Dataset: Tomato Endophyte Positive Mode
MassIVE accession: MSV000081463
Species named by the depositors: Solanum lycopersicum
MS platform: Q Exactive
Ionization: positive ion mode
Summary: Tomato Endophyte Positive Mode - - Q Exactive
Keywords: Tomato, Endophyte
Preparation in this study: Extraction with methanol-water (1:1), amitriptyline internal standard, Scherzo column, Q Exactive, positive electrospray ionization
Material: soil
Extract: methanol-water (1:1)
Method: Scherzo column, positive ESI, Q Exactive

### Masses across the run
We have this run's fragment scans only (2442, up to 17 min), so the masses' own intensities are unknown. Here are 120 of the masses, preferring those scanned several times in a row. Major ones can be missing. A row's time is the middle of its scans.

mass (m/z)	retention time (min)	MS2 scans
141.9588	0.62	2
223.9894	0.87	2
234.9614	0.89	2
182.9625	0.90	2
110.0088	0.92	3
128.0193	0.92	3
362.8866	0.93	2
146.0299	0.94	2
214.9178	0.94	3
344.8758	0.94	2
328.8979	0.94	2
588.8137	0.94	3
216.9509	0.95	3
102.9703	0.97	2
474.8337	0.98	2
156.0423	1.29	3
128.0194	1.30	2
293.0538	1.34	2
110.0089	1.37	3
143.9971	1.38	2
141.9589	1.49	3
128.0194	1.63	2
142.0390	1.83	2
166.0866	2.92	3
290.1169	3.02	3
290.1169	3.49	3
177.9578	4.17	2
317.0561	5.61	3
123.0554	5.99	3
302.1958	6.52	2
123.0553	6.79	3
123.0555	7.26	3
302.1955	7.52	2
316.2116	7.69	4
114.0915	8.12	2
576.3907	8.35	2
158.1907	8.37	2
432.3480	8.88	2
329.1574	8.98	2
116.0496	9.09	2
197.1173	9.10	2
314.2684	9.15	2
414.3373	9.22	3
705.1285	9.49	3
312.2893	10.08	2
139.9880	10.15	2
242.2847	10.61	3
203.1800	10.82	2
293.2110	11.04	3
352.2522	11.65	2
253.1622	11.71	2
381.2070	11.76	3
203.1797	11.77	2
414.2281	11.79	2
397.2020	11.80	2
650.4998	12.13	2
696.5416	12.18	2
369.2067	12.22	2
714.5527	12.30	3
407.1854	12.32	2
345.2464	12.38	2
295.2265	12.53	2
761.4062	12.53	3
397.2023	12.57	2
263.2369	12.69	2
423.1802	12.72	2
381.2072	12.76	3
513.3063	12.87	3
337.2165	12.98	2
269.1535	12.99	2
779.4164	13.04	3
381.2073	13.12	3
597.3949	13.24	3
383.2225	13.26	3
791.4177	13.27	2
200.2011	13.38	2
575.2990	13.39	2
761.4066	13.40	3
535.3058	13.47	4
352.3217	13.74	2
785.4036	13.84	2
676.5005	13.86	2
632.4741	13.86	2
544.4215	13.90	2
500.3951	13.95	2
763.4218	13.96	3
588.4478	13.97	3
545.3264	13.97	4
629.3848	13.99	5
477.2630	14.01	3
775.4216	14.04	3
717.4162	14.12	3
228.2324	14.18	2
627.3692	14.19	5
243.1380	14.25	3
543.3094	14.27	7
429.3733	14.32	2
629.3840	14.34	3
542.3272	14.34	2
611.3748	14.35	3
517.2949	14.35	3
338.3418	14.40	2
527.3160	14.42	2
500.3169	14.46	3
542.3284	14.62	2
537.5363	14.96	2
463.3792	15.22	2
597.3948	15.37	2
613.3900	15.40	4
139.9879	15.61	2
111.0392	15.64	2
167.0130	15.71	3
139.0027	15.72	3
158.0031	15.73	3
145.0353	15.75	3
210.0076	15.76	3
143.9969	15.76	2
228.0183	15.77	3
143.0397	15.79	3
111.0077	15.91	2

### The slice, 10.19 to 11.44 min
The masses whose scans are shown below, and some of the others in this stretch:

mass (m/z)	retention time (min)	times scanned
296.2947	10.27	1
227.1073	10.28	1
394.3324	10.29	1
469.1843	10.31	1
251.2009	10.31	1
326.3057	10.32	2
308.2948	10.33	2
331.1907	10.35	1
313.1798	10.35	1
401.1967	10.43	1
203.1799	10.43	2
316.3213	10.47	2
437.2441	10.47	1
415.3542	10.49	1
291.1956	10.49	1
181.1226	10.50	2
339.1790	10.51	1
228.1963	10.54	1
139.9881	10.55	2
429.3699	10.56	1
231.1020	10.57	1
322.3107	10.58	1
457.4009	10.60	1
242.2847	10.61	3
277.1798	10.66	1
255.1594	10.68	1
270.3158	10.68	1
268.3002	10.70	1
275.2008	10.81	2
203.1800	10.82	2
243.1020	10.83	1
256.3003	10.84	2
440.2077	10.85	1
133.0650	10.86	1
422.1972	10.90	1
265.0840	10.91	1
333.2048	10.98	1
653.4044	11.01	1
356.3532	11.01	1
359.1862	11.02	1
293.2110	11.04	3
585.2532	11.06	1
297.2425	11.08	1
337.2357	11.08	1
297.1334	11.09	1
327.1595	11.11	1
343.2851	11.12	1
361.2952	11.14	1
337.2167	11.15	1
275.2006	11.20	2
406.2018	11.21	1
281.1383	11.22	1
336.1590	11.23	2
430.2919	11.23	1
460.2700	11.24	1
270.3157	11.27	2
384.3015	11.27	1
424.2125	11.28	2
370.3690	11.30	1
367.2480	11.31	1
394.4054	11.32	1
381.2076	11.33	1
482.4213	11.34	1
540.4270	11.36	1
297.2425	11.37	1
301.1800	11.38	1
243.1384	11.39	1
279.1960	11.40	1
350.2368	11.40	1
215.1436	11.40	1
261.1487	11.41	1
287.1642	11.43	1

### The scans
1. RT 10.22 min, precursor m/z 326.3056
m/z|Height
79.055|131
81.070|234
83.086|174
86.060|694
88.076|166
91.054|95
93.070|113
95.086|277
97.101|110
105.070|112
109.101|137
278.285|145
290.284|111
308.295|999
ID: Tentatively the lipid SPB 20:2;O2 (C20H39NO2, [M+H]+).
Annotated peaks: 308.295 C20H38NO+ | 290.284 C20H36N+ | 278.285 C19H36N+ | 109.101 C8H13+ | 105.070 C8H9+ | 97.101 C7H13+ | 95.086 C7H11+ | 93.070 C7H9+ | 91.054 C7H7+ | 88.076 C4H10NO+ | 86.060 C4H8NO+ | 83.086 C6H11+ | 81.070 C6H9+ | 79.055 C6H7+

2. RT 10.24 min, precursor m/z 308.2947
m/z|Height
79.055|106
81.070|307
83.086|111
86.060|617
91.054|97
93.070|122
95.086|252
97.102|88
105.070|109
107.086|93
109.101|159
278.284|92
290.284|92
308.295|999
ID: Comes out with scan 1, and together they fit one molecule, C20H39NO2, as [M+H]+ there and [M+H-H2O]+ here. The ion is then C20H38NO+.
Annotated peaks: 308.295 precursor | 290.284 C20H36N+ | 278.284 C19H36N+ | 109.101 C8H13+ | 107.086 C8H11+ | 105.070 C8H9+ | 97.102 C7H13+ | 95.086 C7H11+ | 93.070 C7H9+ | 91.054 C7H7+ | 86.060 C4H8NO+ | 83.086 C6H11+ | 81.070 C6H9+ | 79.055 C6H7+

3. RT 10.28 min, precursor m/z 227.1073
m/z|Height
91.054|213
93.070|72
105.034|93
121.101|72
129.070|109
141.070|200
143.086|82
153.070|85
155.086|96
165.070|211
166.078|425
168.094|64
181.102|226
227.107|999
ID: The ion is C15H15O2+.
Annotated peaks: 227.107 precursor | 181.102 C14H13+ | 168.094 C13H12+• | 166.078 C13H10+• | 165.070 C13H9+ | 155.086 C12H11+ | 153.070 C12H9+ | 143.086 C11H11+ | 141.070 C11H9+ | 129.070 C10H9+ | 105.034 C7H5O+ | 93.070 C7H9+ | 91.054 C7H7+

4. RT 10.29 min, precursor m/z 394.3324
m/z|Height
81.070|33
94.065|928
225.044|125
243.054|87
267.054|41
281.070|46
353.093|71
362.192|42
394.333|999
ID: Best ion formula, uncertain: C24H44NO3+.
Annotated peaks: 394.333 precursor | 94.065 C6H8N+

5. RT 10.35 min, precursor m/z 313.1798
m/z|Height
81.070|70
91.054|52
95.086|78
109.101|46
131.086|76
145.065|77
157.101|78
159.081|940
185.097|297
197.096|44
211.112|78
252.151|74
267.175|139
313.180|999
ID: The ion is C20H25O3+. Class: Prenol lipids.
Annotated peaks: 313.180 precursor | 267.175 C19H23O+ | 211.112 C15H15O+ | 197.096 C14H13O+ | 185.097 C13H13O+ | 159.081 C11H11O+ | 157.101 C12H13+ | 145.065 C10H9O+ | 131.086 C10H11+ | 109.101 C8H13+ | 95.086 C7H11+ | 91.054 C7H7+ | 81.070 C6H9+

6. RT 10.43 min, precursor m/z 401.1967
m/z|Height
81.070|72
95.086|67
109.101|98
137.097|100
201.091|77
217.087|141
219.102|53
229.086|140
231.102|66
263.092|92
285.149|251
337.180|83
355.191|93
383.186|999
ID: The ion is C23H29O6+.
Annotated peaks: 383.186 C23H27O5+ | 355.191 C22H27O4+ | 337.180 C22H25O3+ | 285.149 C18H21O3+ | 263.092 C14H15O5+ | 231.102 C14H15O3+ | 229.086 C14H13O3+ | 219.102 C13H15O3+ | 217.087 C13H13O3+ | 201.091 C13H13O2+ | 137.097 C9H13O+ | 109.101 C8H13+ | 95.086 C7H11+ | 81.070 C6H9+

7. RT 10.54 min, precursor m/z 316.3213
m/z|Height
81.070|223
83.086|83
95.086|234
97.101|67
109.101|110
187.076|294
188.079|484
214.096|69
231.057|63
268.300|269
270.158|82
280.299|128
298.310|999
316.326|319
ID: The ion is C19H42NO2+.
Annotated peaks: 298.310 C19H40NO+ | 268.300 C18H38N+ | 109.101 C8H13+ | 97.101 C7H13+ | 95.086 C7H11+ | 83.086 C6H11+ | 81.070 C6H9+

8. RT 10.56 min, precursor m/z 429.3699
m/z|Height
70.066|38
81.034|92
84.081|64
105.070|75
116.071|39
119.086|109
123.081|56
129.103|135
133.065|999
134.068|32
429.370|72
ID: Likely formula C24H48N2O4 ([M+H]+, ion C24H49N2O4+).
Annotated peaks: 429.370 precursor | 133.065 C9H9O+ | 129.103 C6H13N2O+ | 123.081 C8H11O+ | 119.086 C9H11+ | 105.070 C8H9+ | 84.081 C5H10N+ | 81.034 C5H5O+
Chance of each structure for C24H48N2O4 [M+H]+: CCCCCCCCCCCCCCCC(O)CC(=O)NC(CCCCN)C(=O)O (in silico): 0.12 | CCCCCCCCCCCCCCCCC(O)CC(=O)NC(CCCN)C(=O)O (in silico): 0.04 | 6-amino-2-(12-hydroxyoctadecanoylamino)hexanoic acid, CCCCCCC(O)CCCCCCCCCCC(=O)NC(CCCCN)C(=O)O: 0.03 | something else: 0.81

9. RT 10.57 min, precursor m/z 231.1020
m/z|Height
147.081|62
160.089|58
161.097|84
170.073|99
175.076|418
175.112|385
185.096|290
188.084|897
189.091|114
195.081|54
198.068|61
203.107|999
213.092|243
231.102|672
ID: The ion is C14H15O3+.
Annotated peaks: 231.102 precursor | 213.092 C14H13O2+ | 203.107 C13H15O2+ | 195.081 C14H11O+ | 189.091 C12H13O2+ | 188.084 C12H12O2+• | 185.096 C13H13O+ | 175.112 C12H15O+ | 175.076 C11H11O2+ | 161.097 C11H13O+ | 147.081 C10H11O+

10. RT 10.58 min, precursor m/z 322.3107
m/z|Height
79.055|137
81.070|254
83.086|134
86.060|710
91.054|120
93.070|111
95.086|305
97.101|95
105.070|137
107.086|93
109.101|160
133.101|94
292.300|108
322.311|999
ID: The ion is C21H40NO+.
Annotated peaks: 322.311 precursor | 292.300 C20H38N+ | 133.101 C10H13+ | 109.101 C8H13+ | 107.086 C8H11+ | 105.070 C8H9+ | 97.101 C7H13+ | 95.086 C7H11+ | 93.070 C7H9+ | 91.054 C7H7+ | 86.060 C4H8NO+ | 83.086 C6H11+ | 81.070 C6H9+ | 79.055 C6H7+

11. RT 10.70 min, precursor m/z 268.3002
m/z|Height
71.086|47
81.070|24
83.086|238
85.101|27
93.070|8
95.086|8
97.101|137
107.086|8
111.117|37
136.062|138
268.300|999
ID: The ion is C18H38N+.
Annotated peaks: 268.300 precursor | 111.117 C8H15+ | 97.101 C7H13+ | 85.101 C6H13+ | 83.086 C6H11+ | 81.070 C6H9+ | 71.086 C5H11+

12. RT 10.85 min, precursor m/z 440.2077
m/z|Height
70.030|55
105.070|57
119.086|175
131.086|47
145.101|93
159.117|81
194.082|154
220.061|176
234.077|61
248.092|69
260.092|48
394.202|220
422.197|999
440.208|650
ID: The ion is C25H30NO6+.
Annotated peaks: 440.208 precursor | 422.197 C25H28NO5+ | 394.202 C24H28NO4+ | 260.092 C14H14NO4+ | 248.092 C13H14NO4+ | 234.077 C12H12NO4+ | 220.061 C11H10NO4+ | 194.082 C10H12NO3+ | 159.117 C12H15+ | 145.101 C11H13+ | 131.086 C10H11+ | 119.086 C9H11+ | 105.070 C8H9+

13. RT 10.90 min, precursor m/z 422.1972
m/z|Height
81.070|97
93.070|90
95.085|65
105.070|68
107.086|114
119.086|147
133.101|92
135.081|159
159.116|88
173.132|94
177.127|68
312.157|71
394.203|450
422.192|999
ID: Losses from the precursor: CO to 394.203. Fragments with one fitting formula: 173.132 C13H17+, 135.081 C9H11O+, 133.101 C10H13+, 119.086 C9H11+, 107.086 C8H11+, 105.070 C8H9+, 95.085 C7H11+, 93.070 C7H9+, 81.070 C6H9+.

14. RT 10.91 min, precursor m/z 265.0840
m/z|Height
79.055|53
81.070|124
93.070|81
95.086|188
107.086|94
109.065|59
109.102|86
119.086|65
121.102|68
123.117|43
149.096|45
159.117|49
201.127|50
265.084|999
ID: Candidate ion formulas, none certain: C10H18O6P+ 0.46. Fragments with one fitting formula: 123.117 C9H15+, 121.102 C9H13+, 119.086 C9H11+, 109.102 C8H13+, 109.065 C7H9O+, 107.086 C8H11+, 95.086 C7H11+, 93.070 C7H9+, 81.070 C6H9+, 79.055 C6H7+.

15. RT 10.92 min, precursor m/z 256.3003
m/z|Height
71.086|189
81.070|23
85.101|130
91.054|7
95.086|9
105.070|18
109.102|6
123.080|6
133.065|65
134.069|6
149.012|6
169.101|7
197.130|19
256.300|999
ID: The ion is C17H38N+.
Annotated peaks: 256.300 precursor | 85.101 C6H13+ | 71.086 C5H11+

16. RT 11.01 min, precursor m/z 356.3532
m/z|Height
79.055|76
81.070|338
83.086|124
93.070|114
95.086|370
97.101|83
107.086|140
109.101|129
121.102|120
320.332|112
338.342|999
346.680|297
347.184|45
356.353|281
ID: Likely formula C22H45NO2 ([M+H]+, ion C22H46NO2+).
Annotated peaks: 356.353 precursor | 338.342 C22H44NO+ | 320.332 C22H42N+ | 121.102 C9H13+ | 109.101 C8H13+ | 107.086 C8H11+ | 97.101 C7H13+ | 95.086 C7H11+ | 93.070 C7H9+ | 83.086 C6H11+ | 81.070 C6H9+ | 79.055 C6H7+

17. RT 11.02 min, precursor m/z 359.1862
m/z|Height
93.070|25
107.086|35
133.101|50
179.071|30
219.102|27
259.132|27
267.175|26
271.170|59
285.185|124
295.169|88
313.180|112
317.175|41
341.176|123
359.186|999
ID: Level 4: C21H27O5+.
Annotated peaks: 359.186 precursor | 341.176 C21H25O4+ | 317.175 C19H25O4+ | 313.180 C20H25O3+ | 295.169 C20H23O2+ | 285.185 C19H25O2+ | 271.170 C18H23O2+ | 267.175 C19H23O+ | 259.132 C16H19O3+ | 219.102 C13H15O3+ | 179.071 C10H11O3+ | 133.101 C10H13+ | 107.086 C8H11+ | 93.070 C7H9+

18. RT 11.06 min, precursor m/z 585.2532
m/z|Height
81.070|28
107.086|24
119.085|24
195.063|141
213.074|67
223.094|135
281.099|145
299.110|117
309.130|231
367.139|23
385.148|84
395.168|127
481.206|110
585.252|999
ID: Likely formula C26H42O13 ([M+Na]+, ion C26H42NaO13+). Class: Carboxylic acids and derivatives.
Annotated peaks: 585.252 precursor | 395.168 C18H28NaO8+ | 385.148 C16H26NaO9+ | 367.139 C18H23O8+ | 309.130 C14H22NaO6+ | 299.110 C12H20NaO7+ | 281.099 C12H18NaO6+ | 223.094 C10H16NaO4+ | 213.074 C8H14NaO5+ | 195.063 C8H12NaO4+ | 119.085 C9H11+ | 107.086 C8H11+ | 81.070 C6H9+
Chance of each structure for C26H42O13 [M+Na]+: CCOC(=O)CC(C)OC(=O)CC(C)OC(=O)CC(C)OC(=O)CC(C)OC(=O)CC(C)OC(=O)CC(C)O (in silico): 0.15 | something else: 0.85

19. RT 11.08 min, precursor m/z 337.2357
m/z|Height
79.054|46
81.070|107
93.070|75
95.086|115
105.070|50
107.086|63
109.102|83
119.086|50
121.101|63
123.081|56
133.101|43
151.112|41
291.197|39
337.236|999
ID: Level 3: C20H32O4 | [M+H]+ | 14-hydroxy-14-(hydroxymethyl)-5,9-dimethyltetracyclo[11.2.1.0,.0,]hexadecane-5-carboxylic acid or isomer | CC1(C(=O)O)CCCC2(C)C3CCC4CC3(CCC12)CC4(O)CO.
Annotated peaks: 337.236 precursor | 151.112 C10H15O+ | 133.101 C10H13+ | 123.081 C8H11O+ | 121.101 C9H13+ | 119.086 C9H11+ | 109.102 C8H13+ | 107.086 C8H11+ | 105.070 C8H9+ | 95.086 C7H11+ | 93.070 C7H9+ | 81.070 C6H9+ | 79.054 C6H7+

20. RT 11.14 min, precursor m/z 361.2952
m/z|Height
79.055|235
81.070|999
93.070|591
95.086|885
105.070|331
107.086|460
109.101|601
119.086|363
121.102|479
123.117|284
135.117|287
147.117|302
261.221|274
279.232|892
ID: Likely formula C20H40O5 ([M+H]+, ion C20H41O5+).
Annotated peaks: 279.232 C18H31O2+ | 261.221 C18H29O+ | 147.117 C11H15+ | 135.117 C10H15+ | 123.117 C9H15+ | 121.102 C9H13+ | 119.086 C9H11+ | 109.101 C8H13+ | 107.086 C8H11+ | 105.070 C8H9+ | 95.086 C7H11+ | 93.070 C7H9+ | 81.070 C6H9+ | 79.055 C6H7+

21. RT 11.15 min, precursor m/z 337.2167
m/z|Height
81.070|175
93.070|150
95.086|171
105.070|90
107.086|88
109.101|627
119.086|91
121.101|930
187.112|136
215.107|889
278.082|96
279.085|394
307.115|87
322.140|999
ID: Fragments with one fitting formula: 121.101 C9H13+, 119.086 C9H11+, 109.101 C8H13+, 107.086 C8H11+, 105.070 C8H9+, 95.086 C7H11+, 93.070 C7H9+, 81.070 C6H9+.

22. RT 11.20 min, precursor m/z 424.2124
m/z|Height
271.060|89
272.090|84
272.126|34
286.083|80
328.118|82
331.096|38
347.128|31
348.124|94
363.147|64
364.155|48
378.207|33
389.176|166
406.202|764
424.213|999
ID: Best ion formula, uncertain: C25H30NO5+.
Annotated peaks: 424.213 precursor | 406.202 C25H28NO4+ | 389.176 C25H25O4+ | 378.207 C24H28NO3+ | 364.155 C22H22NO4+ | 347.128 C22H19O4+ | 328.118 C18H18NO5+ | 286.083 C16H14O5+• | 271.060 C15H11O5+

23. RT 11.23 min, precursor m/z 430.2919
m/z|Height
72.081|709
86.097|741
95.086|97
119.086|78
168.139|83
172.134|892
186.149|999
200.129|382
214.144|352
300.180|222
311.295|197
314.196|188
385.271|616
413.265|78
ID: Likely formula C21H36N2O6 ([M+NH4]+, ion C21H40N3O6+).
Annotated peaks: 413.265 C21H37N2O6+ | 385.271 C20H37N2O5+ | 314.196 C16H28NO5+ | 311.295 C20H39O2+ | 300.180 C15H26NO5+ | 214.144 C11H20NO3+ | 200.129 C10H18NO3+ | 186.149 C10H20NO2+ | 172.134 C9H18NO2+ | 168.139 C10H18NO+ | 119.086 C9H11+ | 95.086 C7H11+ | 86.097 C5H12N+ | 72.081 C4H10N+
Chance of each structure for C21H36N2O6 [M+NH4]+: CCC(C)C1NC(=O)C(C(C)C)OC(=O)C(C(C)C)NC(=O)C(C(C)C)OC1=O (in silico): 0.12 | CC(C)CC1NC(=O)C(C(C)C)OC(=O)C(C(C)C)NC(=O)C(C(C)C)OC1=O (in silico): 0.06 | something else: 0.82

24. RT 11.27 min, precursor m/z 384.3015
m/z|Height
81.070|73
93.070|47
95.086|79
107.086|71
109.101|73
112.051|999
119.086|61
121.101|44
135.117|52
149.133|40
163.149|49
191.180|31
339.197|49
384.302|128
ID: Likely formula C24H37N3O ([M+H]+, ion C24H38N3O+).
Annotated peaks: 384.302 precursor | 163.149 C12H19+ | 135.117 C10H15+ | 121.101 C9H13+ | 119.086 C9H11+ | 112.051 C4H6N3O+ | 109.101 C8H13+ | 107.086 C8H11+ | 95.086 C7H11+ | 93.070 C7H9+ | 81.070 C6H9+

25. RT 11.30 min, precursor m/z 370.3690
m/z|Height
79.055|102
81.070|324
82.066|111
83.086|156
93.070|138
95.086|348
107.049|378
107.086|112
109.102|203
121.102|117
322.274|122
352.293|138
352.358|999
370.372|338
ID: Likely formula C23H47NO2 ([M+H]+, ion C23H48NO2+).
Annotated peaks: 370.372 precursor | 352.358 C23H46NO+ | 121.102 C9H13+ | 109.102 C8H13+ | 107.086 C8H11+ | 95.086 C7H11+ | 93.070 C7H9+ | 83.086 C6H11+ | 82.066 C5H8N+ | 81.070 C6H9+ | 79.055 C6H7+

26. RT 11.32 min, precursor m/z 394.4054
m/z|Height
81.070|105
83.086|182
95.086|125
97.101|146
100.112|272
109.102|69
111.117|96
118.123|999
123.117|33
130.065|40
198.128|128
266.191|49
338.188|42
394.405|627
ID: Best ion formula, uncertain: C26H52NO+.
Annotated peaks: 394.405 precursor | 118.123 C6H16NO+ | 111.117 C8H15+ | 109.102 C8H13+ | 100.112 C6H14N+ | 97.101 C7H13+ | 95.086 C7H11+ | 83.086 C6H11+ | 81.070 C6H9+

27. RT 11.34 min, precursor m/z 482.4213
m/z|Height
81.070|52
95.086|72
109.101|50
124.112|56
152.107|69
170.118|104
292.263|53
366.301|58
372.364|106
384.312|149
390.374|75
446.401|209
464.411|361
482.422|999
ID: The ion is C29H56NO4+.
Annotated peaks: 482.422 precursor | 464.411 C29H54NO3+ | 446.401 C29H52NO2+ | 390.374 C26H48NO+ | 384.312 C22H42NO4+ | 372.364 C26H46N+ | 366.301 C22H40NO3+ | 292.263 C19H34NO+ | 170.118 C9H16NO2+ | 152.107 C9H14NO+ | 124.112 C8H14N+ | 109.101 C8H13+ | 95.086 C7H11+ | 81.070 C6H9+

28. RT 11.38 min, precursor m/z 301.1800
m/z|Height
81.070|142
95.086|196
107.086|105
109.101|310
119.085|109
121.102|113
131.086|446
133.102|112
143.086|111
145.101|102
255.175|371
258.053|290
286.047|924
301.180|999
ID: The ion is C19H25O3+.
Annotated peaks: 301.180 precursor | 255.175 C18H23O+ | 145.101 C11H13+ | 143.086 C11H11+ | 133.102 C10H13+ | 131.086 C10H11+ | 121.102 C9H13+ | 119.085 C9H11+ | 109.101 C8H13+ | 107.086 C8H11+ | 95.086 C7H11+ | 81.070 C6H9+

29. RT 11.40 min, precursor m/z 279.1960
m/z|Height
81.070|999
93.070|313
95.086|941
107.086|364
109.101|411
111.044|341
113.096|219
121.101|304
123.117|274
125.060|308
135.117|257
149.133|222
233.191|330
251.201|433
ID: The ion is C17H27O3+.
Annotated peaks: 251.201 C16H27O2+ | 233.191 C16H25O+ | 149.133 C11H17+ | 135.117 C10H15+ | 125.060 C7H9O2+ | 123.117 C9H15+ | 121.101 C9H13+ | 113.096 C7H13O+ | 111.044 C6H7O2+ | 109.101 C8H13+ | 107.086 C8H11+ | 95.086 C7H11+ | 93.070 C7H9+ | 81.070 C6H9+

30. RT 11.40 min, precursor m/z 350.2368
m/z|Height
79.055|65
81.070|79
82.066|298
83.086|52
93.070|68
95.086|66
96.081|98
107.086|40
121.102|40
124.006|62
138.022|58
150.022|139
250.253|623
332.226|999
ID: Likely formula C17H35NO4S ([M+H]+, ion C17H36NO4S+).
Annotated peaks: 332.226 C17H34NO3S+ | 250.253 C17H32N+ | 150.022 C4H8NO3S+ | 138.022 C3H8NO3S+ | 124.006 C2H6NO3S+ | 96.081 C6H10N+ | 95.086 C7H11+ | 93.070 C7H9+ | 83.086 C6H11+ | 82.066 C5H8N+ | 81.070 C6H9+ | 79.055 C6H7+

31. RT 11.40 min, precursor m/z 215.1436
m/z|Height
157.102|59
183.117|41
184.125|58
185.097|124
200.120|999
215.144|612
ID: The ion is C15H19O+.
Annotated peaks: 215.144 precursor | 200.120 C14H16O+• | 185.097 C13H13O+ | 183.117 C14H15+ | 157.102 C12H13+

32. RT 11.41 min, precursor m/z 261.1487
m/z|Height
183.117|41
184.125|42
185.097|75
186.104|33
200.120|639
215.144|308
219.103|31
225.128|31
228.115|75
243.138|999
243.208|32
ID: Likely formula C16H20O3 ([M+H]+, ion C16H21O3+).
Annotated peaks: 243.138 C16H19O2+ | 215.144 C15H19O+ | 200.120 C14H16O+• | 185.097 C13H13O+ | 183.117 C14H15+
Chance of each structure for C16H20O3 [M+H]+: Lacinilene C 7-methyl ether, COc1cc2c(cc1C)C(C(C)C)=CC(=O)C2(C)O: 0.28 | COc1c(C)cc(C(=CC(=O)O)C2CC2)c(C)c1C: 0.07 | something else: 0.65

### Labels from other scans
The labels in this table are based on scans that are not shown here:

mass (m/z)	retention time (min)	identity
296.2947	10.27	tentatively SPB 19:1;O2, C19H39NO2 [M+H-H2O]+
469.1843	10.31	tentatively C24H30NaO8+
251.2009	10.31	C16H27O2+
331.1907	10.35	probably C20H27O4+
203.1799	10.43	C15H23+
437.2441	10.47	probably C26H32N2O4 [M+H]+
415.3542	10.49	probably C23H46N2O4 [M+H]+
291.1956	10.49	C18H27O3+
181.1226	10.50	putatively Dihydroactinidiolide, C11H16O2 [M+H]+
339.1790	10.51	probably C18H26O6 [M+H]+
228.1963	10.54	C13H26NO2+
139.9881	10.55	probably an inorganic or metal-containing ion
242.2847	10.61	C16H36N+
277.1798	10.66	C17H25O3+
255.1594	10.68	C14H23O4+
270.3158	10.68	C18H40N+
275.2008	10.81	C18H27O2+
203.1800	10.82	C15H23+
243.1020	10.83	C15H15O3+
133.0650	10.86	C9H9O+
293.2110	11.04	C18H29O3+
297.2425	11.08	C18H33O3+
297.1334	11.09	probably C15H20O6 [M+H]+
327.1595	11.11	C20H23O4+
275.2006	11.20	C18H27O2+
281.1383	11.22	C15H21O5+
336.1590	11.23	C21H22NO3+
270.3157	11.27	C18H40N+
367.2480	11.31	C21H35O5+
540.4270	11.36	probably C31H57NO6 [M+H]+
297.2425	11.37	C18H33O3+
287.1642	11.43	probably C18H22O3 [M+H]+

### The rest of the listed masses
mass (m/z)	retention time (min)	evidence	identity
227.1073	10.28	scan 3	C15H15O2+
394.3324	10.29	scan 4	tentatively C24H44NO3+
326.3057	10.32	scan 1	tentatively SPB 20:2;O2, C20H39NO2 [M+H]+
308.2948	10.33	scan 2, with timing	probably [M+H-H2O]+ of the molecule that gives 326.3057 (tentatively SPB 20:2;O2)
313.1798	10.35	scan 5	C20H25O3+
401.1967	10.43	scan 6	C23H29O6+
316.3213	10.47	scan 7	C19H42NO2+
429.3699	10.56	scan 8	probably C24H48N2O4 [M+H]+
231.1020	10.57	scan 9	C14H15O3+
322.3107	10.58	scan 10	C21H40NO+
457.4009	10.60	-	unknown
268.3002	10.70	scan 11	C18H38N+
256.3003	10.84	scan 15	C17H38N+
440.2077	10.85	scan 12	C25H30NO6+
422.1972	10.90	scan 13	unknown
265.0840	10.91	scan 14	unknown
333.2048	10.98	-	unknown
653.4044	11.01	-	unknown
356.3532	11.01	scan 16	probably C22H45NO2 [M+H]+
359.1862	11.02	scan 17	C21H27O5+
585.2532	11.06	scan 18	probably C26H42O13 [M+Na]+
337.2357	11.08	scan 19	tentatively 14-hydroxy-14-(hydroxymethyl)-5,9-dimethyltetracyclo[11.2.1.0,.0,]hexadecane-5-carboxylic acid or an isomer, C20H32O4 [M+H]+
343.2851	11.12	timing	probably [M+H-H2O]+ of the molecule that gives 361.2952 (C20H40O5)
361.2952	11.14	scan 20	probably C20H40O5 [M+H]+
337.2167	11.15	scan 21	unknown
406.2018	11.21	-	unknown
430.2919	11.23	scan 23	probably C21H36N2O6 [M+NH4]+
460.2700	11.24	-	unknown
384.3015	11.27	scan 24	probably C24H37N3O [M+H]+
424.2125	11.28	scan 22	tentatively C25H30NO5+
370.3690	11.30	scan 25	probably C23H47NO2 [M+H]+
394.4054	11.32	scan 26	tentatively C26H52NO+
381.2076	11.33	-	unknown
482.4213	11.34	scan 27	C29H56NO4+
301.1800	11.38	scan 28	C19H25O3+
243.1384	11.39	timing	probably [M+H-H2O]+ of the molecule that gives 261.1487 (C16H20O3)
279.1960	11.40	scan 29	C17H27O3+
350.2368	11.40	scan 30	probably C17H35NO4S [M+H]+
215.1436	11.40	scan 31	C15H19O+
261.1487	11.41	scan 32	probably C16H20O3 [M+H]+

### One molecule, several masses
- At 10.32 min, 2 masses probably come from one molecule, tentatively SPB 20:2;O2 (C20H39NO2): 326.3057 [M+H]+ and 308.2948 [M+H-H2O]+.
- At 11.14 min, 2 masses probably come from one molecule, C20H40O5: 361.2952 [M+H]+ and 343.2851 [M+H-H2O]+.
- At 11.41 min, 2 masses probably come from one molecule, C16H20O3: 261.1487 [M+H]+ and 243.1384 [M+H-H2O]+.